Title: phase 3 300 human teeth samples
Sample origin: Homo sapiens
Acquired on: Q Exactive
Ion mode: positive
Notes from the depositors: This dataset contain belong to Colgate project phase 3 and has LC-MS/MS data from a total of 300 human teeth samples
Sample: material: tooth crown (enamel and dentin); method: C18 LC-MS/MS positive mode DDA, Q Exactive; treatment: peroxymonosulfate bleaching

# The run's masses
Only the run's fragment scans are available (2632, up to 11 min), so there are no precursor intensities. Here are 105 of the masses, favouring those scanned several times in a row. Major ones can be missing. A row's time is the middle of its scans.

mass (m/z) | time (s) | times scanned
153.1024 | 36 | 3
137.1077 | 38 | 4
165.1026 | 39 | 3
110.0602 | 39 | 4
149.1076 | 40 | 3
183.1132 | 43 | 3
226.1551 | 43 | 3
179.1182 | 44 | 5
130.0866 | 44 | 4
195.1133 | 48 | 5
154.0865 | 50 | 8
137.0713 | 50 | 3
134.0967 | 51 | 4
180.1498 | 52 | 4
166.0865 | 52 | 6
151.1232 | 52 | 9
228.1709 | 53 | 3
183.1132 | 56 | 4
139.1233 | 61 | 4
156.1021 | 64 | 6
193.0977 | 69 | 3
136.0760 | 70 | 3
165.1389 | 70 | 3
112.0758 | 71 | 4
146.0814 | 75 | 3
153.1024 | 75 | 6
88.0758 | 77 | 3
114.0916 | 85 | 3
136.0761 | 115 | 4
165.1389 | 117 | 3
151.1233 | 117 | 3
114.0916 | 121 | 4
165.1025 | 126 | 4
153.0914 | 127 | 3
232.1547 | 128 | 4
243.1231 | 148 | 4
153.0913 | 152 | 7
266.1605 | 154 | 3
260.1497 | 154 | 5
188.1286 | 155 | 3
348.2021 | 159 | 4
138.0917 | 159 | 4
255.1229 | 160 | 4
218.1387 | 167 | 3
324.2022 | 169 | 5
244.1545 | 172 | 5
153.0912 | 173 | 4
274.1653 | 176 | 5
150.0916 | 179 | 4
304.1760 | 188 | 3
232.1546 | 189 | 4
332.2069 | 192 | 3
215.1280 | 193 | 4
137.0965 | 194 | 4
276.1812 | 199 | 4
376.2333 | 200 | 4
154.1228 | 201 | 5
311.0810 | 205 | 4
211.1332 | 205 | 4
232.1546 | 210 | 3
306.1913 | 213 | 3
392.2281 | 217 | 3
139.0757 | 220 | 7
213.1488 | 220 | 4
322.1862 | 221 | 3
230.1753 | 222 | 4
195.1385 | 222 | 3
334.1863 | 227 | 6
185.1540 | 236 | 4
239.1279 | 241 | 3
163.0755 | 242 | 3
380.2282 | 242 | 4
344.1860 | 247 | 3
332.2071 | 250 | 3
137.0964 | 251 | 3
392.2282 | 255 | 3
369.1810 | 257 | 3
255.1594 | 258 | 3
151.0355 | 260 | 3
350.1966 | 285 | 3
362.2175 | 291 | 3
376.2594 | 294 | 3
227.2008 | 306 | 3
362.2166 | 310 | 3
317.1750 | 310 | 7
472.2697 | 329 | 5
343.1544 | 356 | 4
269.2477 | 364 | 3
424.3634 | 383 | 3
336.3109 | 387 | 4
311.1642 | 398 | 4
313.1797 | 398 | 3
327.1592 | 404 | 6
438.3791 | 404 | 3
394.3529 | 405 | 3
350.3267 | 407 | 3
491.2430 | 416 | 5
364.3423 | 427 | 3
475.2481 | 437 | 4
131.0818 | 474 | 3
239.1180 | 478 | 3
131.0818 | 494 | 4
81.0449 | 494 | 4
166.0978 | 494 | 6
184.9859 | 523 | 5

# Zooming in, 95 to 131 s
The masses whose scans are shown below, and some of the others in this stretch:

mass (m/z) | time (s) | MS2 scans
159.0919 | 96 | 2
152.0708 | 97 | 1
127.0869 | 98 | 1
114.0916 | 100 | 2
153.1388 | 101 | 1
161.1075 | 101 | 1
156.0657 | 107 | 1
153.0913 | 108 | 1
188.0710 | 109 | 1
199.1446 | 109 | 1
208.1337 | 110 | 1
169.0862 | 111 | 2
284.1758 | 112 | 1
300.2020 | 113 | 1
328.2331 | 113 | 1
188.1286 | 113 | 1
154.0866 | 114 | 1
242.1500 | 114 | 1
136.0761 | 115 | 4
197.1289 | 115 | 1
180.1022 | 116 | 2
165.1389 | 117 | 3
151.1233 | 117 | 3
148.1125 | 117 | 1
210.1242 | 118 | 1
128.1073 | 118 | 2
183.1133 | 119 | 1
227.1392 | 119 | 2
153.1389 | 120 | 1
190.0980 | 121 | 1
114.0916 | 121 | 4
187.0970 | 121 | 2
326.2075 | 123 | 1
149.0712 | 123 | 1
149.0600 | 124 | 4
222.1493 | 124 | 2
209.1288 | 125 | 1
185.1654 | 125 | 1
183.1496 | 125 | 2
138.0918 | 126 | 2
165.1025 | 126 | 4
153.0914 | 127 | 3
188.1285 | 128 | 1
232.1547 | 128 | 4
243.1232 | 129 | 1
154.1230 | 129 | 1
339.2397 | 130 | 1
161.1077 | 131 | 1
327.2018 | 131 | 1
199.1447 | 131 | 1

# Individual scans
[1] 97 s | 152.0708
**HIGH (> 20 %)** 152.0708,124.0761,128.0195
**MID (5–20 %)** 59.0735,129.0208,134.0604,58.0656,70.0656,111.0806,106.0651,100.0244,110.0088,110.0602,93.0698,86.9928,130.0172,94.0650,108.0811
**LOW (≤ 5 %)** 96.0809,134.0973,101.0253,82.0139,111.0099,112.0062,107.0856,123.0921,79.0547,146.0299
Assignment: Composition C8H10NO2+; not identified further.

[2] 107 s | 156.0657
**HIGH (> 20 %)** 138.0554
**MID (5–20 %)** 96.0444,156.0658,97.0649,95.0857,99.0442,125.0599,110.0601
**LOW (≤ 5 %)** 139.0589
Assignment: Ion C7H10NO3+, likely [M+H]+ of C7H9NO3; structure open.
Structure candidates for C7H9NO3 [M+H]+, most likely first: 21% 3-(5-oxo-1,2-dihydropyrrol-4-yl)propanoic acid, O=C(O)CCC1=CCNC1=O; 5% 3-(5-methyl-1,3-oxazol-4-yl)propanoic acid, Cc1ocnc1CCC(=O)O; 74% not listed
Peak formulas, by exact mass: m/z 96.0444 C5H6NO+ (loss of C2H4O2); m/z 97.0649 C6H9O+ (loss of CHNO2); m/z 99.0442 C5H7O2+ (loss of C2H3NO); m/z 110.0601 C6H8NO+ (loss of CH2O2); m/z 138.0554 C7H8NO2+ (loss of H2O); m/z 156.0658 C7H10NO3+ (precursor)

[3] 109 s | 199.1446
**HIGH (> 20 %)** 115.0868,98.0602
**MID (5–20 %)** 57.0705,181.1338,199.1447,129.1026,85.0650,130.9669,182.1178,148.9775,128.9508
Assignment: Composition C10H19N2O2+; not identified further.
Peak formulas, by exact mass: m/z 57.0705 C4H9+; m/z 85.0650 C5H9O+; m/z 98.0602 C5H8NO+; m/z 115.0868 C5H11N2O+ (loss of C5H8O); m/z 129.1026 C6H13N2O+ (loss of C4H6O); m/z 181.1338 C10H17N2O+ (loss of H2O); m/z 182.1178 C10H16NO2+ (loss of NH3); m/z 199.1447 C10H19N2O2+ (precursor)

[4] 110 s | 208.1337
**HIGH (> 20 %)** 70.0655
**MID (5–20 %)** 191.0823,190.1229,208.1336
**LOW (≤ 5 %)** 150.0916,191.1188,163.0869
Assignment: Composition C12H18NO2+; not identified further.
Peak formulas, by exact mass: m/z 70.0655 C4H8N+; m/z 150.0916 C9H12NO+ (loss of C3H6O); m/z 190.1229 C12H16NO+ (loss of H2O); m/z 208.1336 C12H18NO2+ (precursor)

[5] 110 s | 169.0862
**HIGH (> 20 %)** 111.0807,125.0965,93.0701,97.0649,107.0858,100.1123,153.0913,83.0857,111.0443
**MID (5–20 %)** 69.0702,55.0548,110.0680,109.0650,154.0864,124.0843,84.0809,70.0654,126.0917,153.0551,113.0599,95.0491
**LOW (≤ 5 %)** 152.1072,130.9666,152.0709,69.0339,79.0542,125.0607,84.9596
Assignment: Composition C9H13O3+; not identified further. Possibly formed in the source.
Peak formulas, by exact mass: m/z 55.0548 C4H7+; m/z 69.0339 C4H5O+; m/z 69.0702 C5H9+; m/z 79.0542 C6H7+ (loss of C3H6O3); m/z 83.0857 C6H11+ (loss of C3H2O3); m/z 93.0701 C7H9+ (loss of C2H4O3); m/z 95.0491 C6H7O+ (loss of C3H6O2); m/z 97.0649 C6H9O+ (loss of C3H4O2); m/z 107.0858 C8H11+ (loss of CH2O3); m/z 109.0650 C7H9O+ (loss of C2H4O2); m/z 111.0443 C6H7O2+ (loss of C3H6O); m/z 111.0807 C7H11O+ (loss of C2H2O2); m/z 113.0599 C6H9O2+ (loss of C3H4O); m/z 125.0607 C7H9O2+ (loss of C2H4O); m/z 125.0965 C8H13O+ (loss of CO2); m/z 153.0551 C8H9O3+ (loss of CH4)

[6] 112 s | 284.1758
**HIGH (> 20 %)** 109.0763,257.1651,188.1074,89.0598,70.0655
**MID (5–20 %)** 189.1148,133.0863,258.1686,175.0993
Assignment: Composition C17H22N3O+; not identified further.
Peak formulas, by exact mass: m/z 70.0655 C4H8N+; m/z 109.0763 C6H9N2+; m/z 188.1074 C12H14NO+ (loss of C5H8N2); m/z 189.1148 C12H15NO+•; m/z 257.1651 C16H21N2O+ (loss of HCN)

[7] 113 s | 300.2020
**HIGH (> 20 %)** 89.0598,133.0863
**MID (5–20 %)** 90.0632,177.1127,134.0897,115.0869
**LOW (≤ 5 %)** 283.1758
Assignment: C12H26O7, seen as [M+NH4]+; assigned to Hexaethylene glycol, OCCOCCOCCOCCOCCOCCO. Likely class: Organooxygen compounds.
Structure candidates for C12H26O7 [M+NH4]+, most likely first: 91% Hexaethylene glycol, OCCOCCOCCOCCOCCOCCO; 9% not listed
Peak formulas, by exact mass: m/z 89.0598 C4H9O2+ (piece *CCOCCO); m/z 133.0863 C6H13O3+ (piece *CCOCCOCCO); m/z 283.1758 C12H27O7+ (loss of NH3)

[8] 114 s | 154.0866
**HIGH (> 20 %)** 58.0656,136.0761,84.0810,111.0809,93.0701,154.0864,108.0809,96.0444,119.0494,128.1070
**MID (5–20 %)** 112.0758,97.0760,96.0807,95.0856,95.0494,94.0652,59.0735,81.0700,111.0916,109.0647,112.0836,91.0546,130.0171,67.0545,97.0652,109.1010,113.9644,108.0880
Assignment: Composition C8H12NO2+; not identified further.
Peak formulas, by exact mass: m/z 58.0656 C3H8N+ (loss of C5H4O2); m/z 67.0545 C5H7+ (loss of C3H5NO2); m/z 81.0700 C6H9+ (loss of C2H3NO2); m/z 84.0810 C5H10N+ (loss of C3H2O2); m/z 91.0546 C7H7+ (loss of CH5NO2); m/z 93.0701 C7H9+ (loss of CH3NO2); m/z 94.0652 C6H8N+ (loss of C2H4O2); m/z 95.0494 C6H7O+ (loss of C2H5NO); m/z 95.0856 C7H11+ (loss of CHNO2); m/z 96.0444 C5H6NO+ (loss of C3H6O); m/z 96.0807 C6H10N+ (loss of C2H2O2); m/z 97.0652 C6H9O+ (loss of C2H3NO); m/z 108.0809 C7H10N+ (loss of CH2O2); m/z 109.0647 C7H9O+ (loss of CH3NO); m/z 111.0809 C7H11O+ (loss of HNCO); m/z 112.0758 C6H10NO+ (loss of C2H2O); m/z 119.0494 C8H7O+ (loss of H2O + NH3); m/z 136.0761 C8H10NO+ (loss of H2O); m/z 154.0864 C8H12NO2+ (precursor)

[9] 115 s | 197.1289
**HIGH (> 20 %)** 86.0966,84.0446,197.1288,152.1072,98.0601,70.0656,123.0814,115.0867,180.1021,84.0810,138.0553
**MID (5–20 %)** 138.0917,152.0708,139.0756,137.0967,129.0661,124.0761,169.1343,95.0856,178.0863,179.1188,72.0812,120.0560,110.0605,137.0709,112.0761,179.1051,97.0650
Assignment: Composition C10H17N2O2+; not identified further.
Peak formulas, by exact mass: m/z 70.0656 C4H8N+; m/z 72.0812 C4H10N+; m/z 84.0446 C4H6NO+; m/z 84.0810 C5H10N+; m/z 86.0966 C5H12N+; m/z 95.0856 C7H11+; m/z 97.0650 C6H9O+; m/z 98.0601 C5H8NO+ (loss of C5H9NO); m/z 110.0605 C6H8NO+ (loss of C4H9NO); m/z 112.0761 C6H10NO+ (loss of C4H7NO); m/z 115.0867 C5H11N2O+ (loss of C5H6O); m/z 124.0761 C7H10NO+ (loss of C3H7NO); m/z 129.0661 C5H9N2O2+ (loss of C5H8); m/z 137.0709 C7H9N2O+ (loss of C3H8O); m/z 137.0967 C9H13O+ (loss of CH4N2O); m/z 138.0553 C7H8NO2+ (loss of C3H9N); m/z 138.0917 C8H12NO+ (loss of C2H5NO); m/z 139.0756 C8H11O2+ (loss of C2H6N2); m/z 152.0708 C8H10NO2+ (loss of C2H7N); m/z 152.1072 C9H14NO+ (loss of CH3NO); m/z 169.1343 C9H17N2O+ (loss of CO); m/z 179.1188 C10H15N2O+ (loss of H2O); m/z 180.1021 C10H14NO2+ (loss of NH3); m/z 197.1288 C10H17N2O2+ (precursor)

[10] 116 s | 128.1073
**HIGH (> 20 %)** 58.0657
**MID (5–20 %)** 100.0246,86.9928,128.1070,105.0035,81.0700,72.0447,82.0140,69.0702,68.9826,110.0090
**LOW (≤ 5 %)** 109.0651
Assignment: Composition C7H14NO+; not identified further.
Peak formulas, by exact mass: m/z 58.0657 C3H8N+ (loss of C4H6O); m/z 69.0702 C5H9+ (loss of C2H5NO); m/z 72.0447 C3H6NO+ (loss of C4H8); m/z 81.0700 C6H9+ (loss of CH5NO); m/z 128.1070 C7H14NO+ (precursor)

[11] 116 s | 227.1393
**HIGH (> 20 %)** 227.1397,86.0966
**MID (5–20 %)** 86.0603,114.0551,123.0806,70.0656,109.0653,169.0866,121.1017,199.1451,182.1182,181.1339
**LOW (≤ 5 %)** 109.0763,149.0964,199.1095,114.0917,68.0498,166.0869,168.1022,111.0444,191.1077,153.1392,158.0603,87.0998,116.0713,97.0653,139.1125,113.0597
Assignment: Ion C11H19N2O3+, likely [M+H]+ of C11H18N2O3; structure open. Likely class: Carboxylic acids and derivatives.
Structure candidates for C11H18N2O3 [M+H]+, most likely first: 26% CC(C)CC1NC(=O)C2C(O)CCN2C1=O; 15% cyclo(L-Leu-L-4-Hyp), CC(C)CC1NC(=O)C2CC(O)CN2C1=O; 6% CCC(C)C1NC(=O)C2CC(O)CN2C1=O; 5% CCC(C)C1NC(=O)C2C(O)CCN2C1=O; 5% CC(C)CC1N=C(O)C2CCC(O)N2C1=O; 43% not listed
Peak formulas, by exact mass: m/z 68.0498 C4H6N+; m/z 70.0656 C4H8N+; m/z 86.0603 C4H8NO+; m/z 86.0966 C5H12N+; m/z 97.0653 C6H9O+; m/z 109.0653 C7H9O+; m/z 109.0763 C6H9N2+; m/z 111.0444 C6H7O2+; m/z 113.0597 C6H9O2+; m/z 114.0551 C5H8NO2+; m/z 114.0917 C6H12NO+; m/z 116.0713 C5H10NO2+; m/z 121.1017 C9H13+; m/z 139.1125 C9H15O+ (loss of C2H4N2O2); m/z 149.0964 C10H13O+ (loss of CH6N2O2); m/z 153.1392 C9H17N2+ (loss of C2H2O3); m/z 166.0869 C9H12NO2+ (loss of C2H7NO); m/z 168.1022 C9H14NO2+ (loss of C2H5NO); m/z 169.0866 C9H13O3+ (loss of C2H6N2); m/z 181.1339 C10H17N2O+ (loss of CH2O2); m/z 182.1182 C10H16NO2+ (loss of CH3NO); m/z 199.1451 C10H19N2O2+ (loss of CO); m/z 227.1397 C11H19N2O3+ (precursor)

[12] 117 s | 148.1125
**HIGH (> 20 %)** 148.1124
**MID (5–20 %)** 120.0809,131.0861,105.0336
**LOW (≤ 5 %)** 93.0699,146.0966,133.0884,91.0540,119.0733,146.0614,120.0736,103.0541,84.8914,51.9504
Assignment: Composition C10H14N+; not identified further.
Peak formulas, by exact mass: m/z 91.0540 C7H7+ (loss of C3H7N); m/z 93.0699 C7H9+ (loss of C3H5N); m/z 103.0541 C8H7+ (loss of C2H7N); m/z 119.0733 C8H9N+•; m/z 120.0809 C8H10N+ (loss of C2H4); m/z 131.0861 C10H11+ (loss of NH3); m/z 148.1124 C10H14N+ (precursor)

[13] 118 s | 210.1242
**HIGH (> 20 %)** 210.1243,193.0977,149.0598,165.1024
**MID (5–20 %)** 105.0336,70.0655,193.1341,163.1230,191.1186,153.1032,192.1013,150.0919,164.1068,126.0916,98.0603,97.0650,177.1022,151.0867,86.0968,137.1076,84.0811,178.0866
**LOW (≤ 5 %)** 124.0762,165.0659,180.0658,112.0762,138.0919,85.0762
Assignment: Composition C10H16N3O2+; not identified further.
Peak formulas, by exact mass: m/z 70.0655 C4H8N+; m/z 84.0811 C5H10N+; m/z 85.0762 C4H9N2+; m/z 86.0968 C5H12N+; m/z 97.0650 C6H9O+; m/z 98.0603 C5H8NO+; m/z 105.0336 C7H5O+; m/z 112.0762 C6H10NO+ (loss of C4H6N2O); m/z 124.0762 C7H10NO+ (loss of C3H6N2O); m/z 126.0916 C7H12NO+ (loss of C3H4N2O); m/z 137.1076 C8H13N2+ (loss of C2H3NO2); m/z 138.0919 C8H12NO+ (loss of C2H4N2O); m/z 149.0598 C9H9O2+ (loss of CH7N3); m/z 150.0919 C9H12NO+ (loss of CH4N2O); m/z 151.0867 C8H11N2O+ (loss of C2H5NO); m/z 153.1032 C8H13N2O+ (loss of C2H3NO); m/z 165.0659 C8H9N2O2+ (loss of C2H7N); m/z 165.1024 C9H13N2O+ (loss of CH3NO); m/z 193.0977 C10H13N2O2+ (loss of NH3); m/z 210.1243 C10H16N3O2+ (precursor)

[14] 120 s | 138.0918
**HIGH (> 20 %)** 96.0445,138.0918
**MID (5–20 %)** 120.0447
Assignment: Composition C8H12NO+; not identified further.
Peak formulas, by exact mass: m/z 96.0445 C5H6NO+ (loss of C3H6); m/z 138.0918 C8H12NO+ (precursor)

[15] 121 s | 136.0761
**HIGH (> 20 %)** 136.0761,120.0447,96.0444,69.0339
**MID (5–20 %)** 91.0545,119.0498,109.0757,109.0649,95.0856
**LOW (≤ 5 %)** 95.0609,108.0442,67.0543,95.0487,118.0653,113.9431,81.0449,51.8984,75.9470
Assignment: Composition C8H10NO+; not identified further.
Peak formulas, by exact mass: m/z 67.0543 C5H7+ (loss of C3H3NO); m/z 69.0339 C4H5O+ (loss of C4H5N); m/z 91.0545 C7H7+ (loss of CH3NO); m/z 95.0487 C6H7O+ (loss of C2H3N); m/z 96.0444 C5H6NO+ (loss of C3H4); m/z 108.0442 C6H6NO+ (loss of C2H4); m/z 109.0649 C7H9O+ (loss of HCN); m/z 118.0653 C8H8N+ (loss of H2O); m/z 119.0498 C8H7O+ (loss of NH3); m/z 120.0447 C7H6NO+ (loss of CH4); m/z 136.0761 C8H10NO+ (precursor)

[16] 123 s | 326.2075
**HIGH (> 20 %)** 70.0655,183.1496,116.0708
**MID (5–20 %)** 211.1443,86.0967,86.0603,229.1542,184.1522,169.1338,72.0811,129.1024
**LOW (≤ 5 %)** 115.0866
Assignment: Ion C16H28N3O4+, likely [M+H]+ of C16H27N3O4; structure open. Likely class: Carboxylic acids and derivatives.
Structure candidates for C16H27N3O4 [M+H]+, most likely first: 21% Pro-Leu-Pro, CC(C)CC(NC(=O)C1CCCN1)C(=O)N1CCCC1C(=O)O; 18% Pro-Ile-Pro, CCC(C)C(NC(=O)C1CCCN1)C(=O)N1CCCC1C(=O)O; 61% not listed
Peak formulas, by exact mass: m/z 70.0655 C4H8N+; m/z 72.0811 C4H10N+; m/z 86.0603 C4H8NO+; m/z 86.0967 C5H12N+; m/z 115.0866 C5H11N2O+; m/z 116.0708 C5H10NO2+; m/z 129.1024 C6H13N2O+; m/z 169.1338 C9H17N2O+; m/z 183.1496 C10H19N2O+; m/z 211.1443 C11H19N2O2+; m/z 229.1542 C11H21N2O3+ (loss of C5H7NO)

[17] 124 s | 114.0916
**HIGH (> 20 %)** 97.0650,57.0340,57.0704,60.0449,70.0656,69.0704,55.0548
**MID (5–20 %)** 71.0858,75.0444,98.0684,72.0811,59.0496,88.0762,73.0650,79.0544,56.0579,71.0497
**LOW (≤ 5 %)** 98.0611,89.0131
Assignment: Composition C6H12NO+; not identified further.
Peak formulas, by exact mass: m/z 55.0548 C4H7+ (loss of C2H5NO); m/z 57.0340 C3H5O+ (loss of C3H7N); m/z 57.0704 C4H9+ (loss of C2H3NO); m/z 59.0496 C3H7O+ (loss of C3H5N); m/z 60.0449 C2H6NO+ (loss of C4H6); m/z 69.0704 C5H9+ (loss of CH3NO); m/z 70.0656 C4H8N+ (loss of C2H4O); m/z 71.0497 C4H7O+ (loss of C2H5N); m/z 71.0858 C5H11+ (loss of HNCO); m/z 72.0811 C4H10N+ (loss of C2H2O); m/z 73.0650 C4H9O+ (loss of C2H3N); m/z 79.0544 C6H7+ (loss of H2O + NH3); m/z 88.0762 C4H10NO+ (loss of C2H2); m/z 97.0650 C6H9O+ (loss of NH3); m/z 98.0611 C5H8NO+ (loss of CH4)

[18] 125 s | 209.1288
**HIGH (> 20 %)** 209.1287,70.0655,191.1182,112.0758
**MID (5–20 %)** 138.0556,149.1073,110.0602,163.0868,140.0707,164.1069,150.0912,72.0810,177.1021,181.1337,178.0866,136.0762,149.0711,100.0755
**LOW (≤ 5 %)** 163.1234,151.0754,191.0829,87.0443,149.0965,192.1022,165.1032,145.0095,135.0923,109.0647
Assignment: Composition C11H17N2O2+; not identified further.
Peak formulas, by exact mass: m/z 70.0655 C4H8N+; m/z 72.0810 C4H10N+; m/z 87.0443 C4H7O2+; m/z 100.0755 C5H10NO+; m/z 109.0647 C7H9O+; m/z 110.0602 C6H8NO+ (loss of C5H9NO); m/z 112.0758 C6H10NO+ (loss of C5H7NO); m/z 135.0923 C8H11N2+ (loss of C3H6O2); m/z 136.0762 C8H10NO+ (loss of C3H7NO); m/z 138.0556 C7H8NO2+ (loss of C4H9N); m/z 140.0707 C7H10NO2+ (loss of C4H7N); m/z 149.0711 C8H9N2O+ (loss of C3H8O); m/z 149.0965 C10H13O+ (loss of CH4N2O); m/z 149.1073 C9H13N2+ (loss of C2H4O2); m/z 150.0912 C9H12NO+ (loss of C2H5NO); m/z 151.0754 C9H11O2+ (loss of C2H6N2); m/z 163.0868 C9H11N2O+ (loss of C2H6O); m/z 163.1234 C10H15N2+ (loss of CH2O2); m/z 164.1069 C10H14NO+ (loss of CH3NO); m/z 165.1032 C9H13N2O+ (loss of C2H4O); m/z 177.1021 C10H13N2O+ (loss of CH4O); m/z 178.0866 C10H12NO2+ (loss of CH5N); m/z 181.1337 C10H17N2O+ (loss of CO); m/z 191.1182 C11H15N2O+ (loss of H2O); m/z 192.1022 C11H14NO2+ (loss of NH3); m/z 209.1287 C11H17N2O2+ (precursor)

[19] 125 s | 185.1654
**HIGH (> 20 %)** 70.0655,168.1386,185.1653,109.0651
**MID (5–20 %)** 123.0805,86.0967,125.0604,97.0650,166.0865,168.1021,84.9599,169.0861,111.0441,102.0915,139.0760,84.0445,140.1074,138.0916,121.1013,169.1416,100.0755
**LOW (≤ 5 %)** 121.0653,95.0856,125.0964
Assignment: Composition C10H21N2O+; not identified further.
Peak formulas, by exact mass: m/z 70.0655 C4H8N+; m/z 84.0445 C4H6NO+; m/z 86.0967 C5H12N+ (loss of C5H9NO); m/z 95.0856 C7H11+ (loss of C3H10N2O); m/z 97.0650 C6H9O+ (loss of C4H12N2); m/z 100.0755 C5H10NO+ (loss of C5H11N); m/z 102.0915 C5H12NO+ (loss of C5H9N); m/z 121.1013 C9H13+; m/z 125.0964 C8H13O+ (loss of C2H8N2); m/z 140.1074 C8H14NO+ (loss of C2H7N); m/z 168.1386 C10H18NO+ (loss of NH3); m/z 185.1653 C10H21N2O+ (precursor)

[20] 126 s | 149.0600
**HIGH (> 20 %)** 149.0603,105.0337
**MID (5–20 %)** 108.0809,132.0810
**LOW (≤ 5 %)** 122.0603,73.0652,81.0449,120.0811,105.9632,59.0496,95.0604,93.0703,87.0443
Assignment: Ion C9H9O2+, likely [M+H]+ of C9H8O2; structure open.
Structure candidates for C9H8O2 [M+H]+, most likely first: 44% Cinnamic acid, O=C(O)C=Cc1ccccc1; 8% Vinyl benzoate, C=COC(=O)c1ccccc1; 48% not listed
Peak formulas, by exact mass: m/z 93.0703 C7H9+ (loss of C2O2); m/z 105.0337 C7H5O+ (loss of C2H4O); m/z 149.0603 C9H9O2+ (precursor)

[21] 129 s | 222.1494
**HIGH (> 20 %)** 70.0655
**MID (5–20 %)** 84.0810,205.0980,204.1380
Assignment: Composition C13H20NO2+; not identified further.
Peak formulas, by exact mass: m/z 70.0655 C4H8N+; m/z 84.0810 C5H10N+; m/z 204.1380 C13H18NO+ (loss of H2O)

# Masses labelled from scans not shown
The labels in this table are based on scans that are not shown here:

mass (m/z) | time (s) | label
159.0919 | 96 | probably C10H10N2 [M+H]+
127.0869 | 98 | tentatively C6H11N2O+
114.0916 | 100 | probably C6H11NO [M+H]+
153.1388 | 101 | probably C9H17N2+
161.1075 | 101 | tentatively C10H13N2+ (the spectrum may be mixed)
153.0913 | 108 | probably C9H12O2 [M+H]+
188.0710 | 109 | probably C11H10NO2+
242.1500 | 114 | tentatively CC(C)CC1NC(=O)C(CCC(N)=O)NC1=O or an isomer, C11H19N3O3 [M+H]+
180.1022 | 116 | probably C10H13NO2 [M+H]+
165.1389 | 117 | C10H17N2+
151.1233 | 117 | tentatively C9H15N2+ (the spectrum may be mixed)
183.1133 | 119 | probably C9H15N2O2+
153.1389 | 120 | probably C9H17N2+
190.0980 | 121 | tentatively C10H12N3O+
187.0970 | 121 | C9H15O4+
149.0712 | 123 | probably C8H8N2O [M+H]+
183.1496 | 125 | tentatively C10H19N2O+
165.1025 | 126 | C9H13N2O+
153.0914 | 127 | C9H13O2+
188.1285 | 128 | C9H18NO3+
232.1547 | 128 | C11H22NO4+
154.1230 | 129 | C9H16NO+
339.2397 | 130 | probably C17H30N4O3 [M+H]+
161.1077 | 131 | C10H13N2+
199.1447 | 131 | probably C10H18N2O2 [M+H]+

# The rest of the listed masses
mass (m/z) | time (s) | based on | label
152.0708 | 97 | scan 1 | probably C8H10NO2+
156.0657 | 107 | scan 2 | probably C7H9NO3 [M+H]+
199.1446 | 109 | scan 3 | C10H19N2O2+
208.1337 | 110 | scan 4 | C12H18NO2+
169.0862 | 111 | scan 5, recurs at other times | C9H13O3+ (perhaps background, or a peak's tail)
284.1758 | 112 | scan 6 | C17H22N3O+
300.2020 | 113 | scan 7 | Hexaethylene glycol, C12H26O7 [M+NH4]+, usually a lab contaminant
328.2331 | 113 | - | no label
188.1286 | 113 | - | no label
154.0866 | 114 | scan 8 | C8H12NO2+
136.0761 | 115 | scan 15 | C8H10NO+
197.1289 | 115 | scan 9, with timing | probably [M+NH4]+ of the molecule that gives 180.1022 (C10H13NO2)
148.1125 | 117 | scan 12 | C10H14N+
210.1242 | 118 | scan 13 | C10H16N3O2+
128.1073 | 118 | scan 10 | C7H14NO+
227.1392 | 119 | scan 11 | probably C11H18N2O3 [M+H]+
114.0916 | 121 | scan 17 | C6H12NO+
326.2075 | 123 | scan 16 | probably C16H27N3O4 [M+H]+
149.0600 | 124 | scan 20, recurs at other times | probably C9H8O2 [M+H]+ (perhaps background, or a peak's tail)
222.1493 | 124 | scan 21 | C13H20NO2+
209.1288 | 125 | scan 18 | C11H17N2O2+
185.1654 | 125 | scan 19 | C10H21N2O+
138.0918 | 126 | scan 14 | C8H12NO+
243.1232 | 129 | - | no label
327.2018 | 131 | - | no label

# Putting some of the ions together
- At 116 s, 2 masses probably come from one molecule, C10H13NO2: 180.1022 [M+H]+ and 197.1289 [M+NH4]+.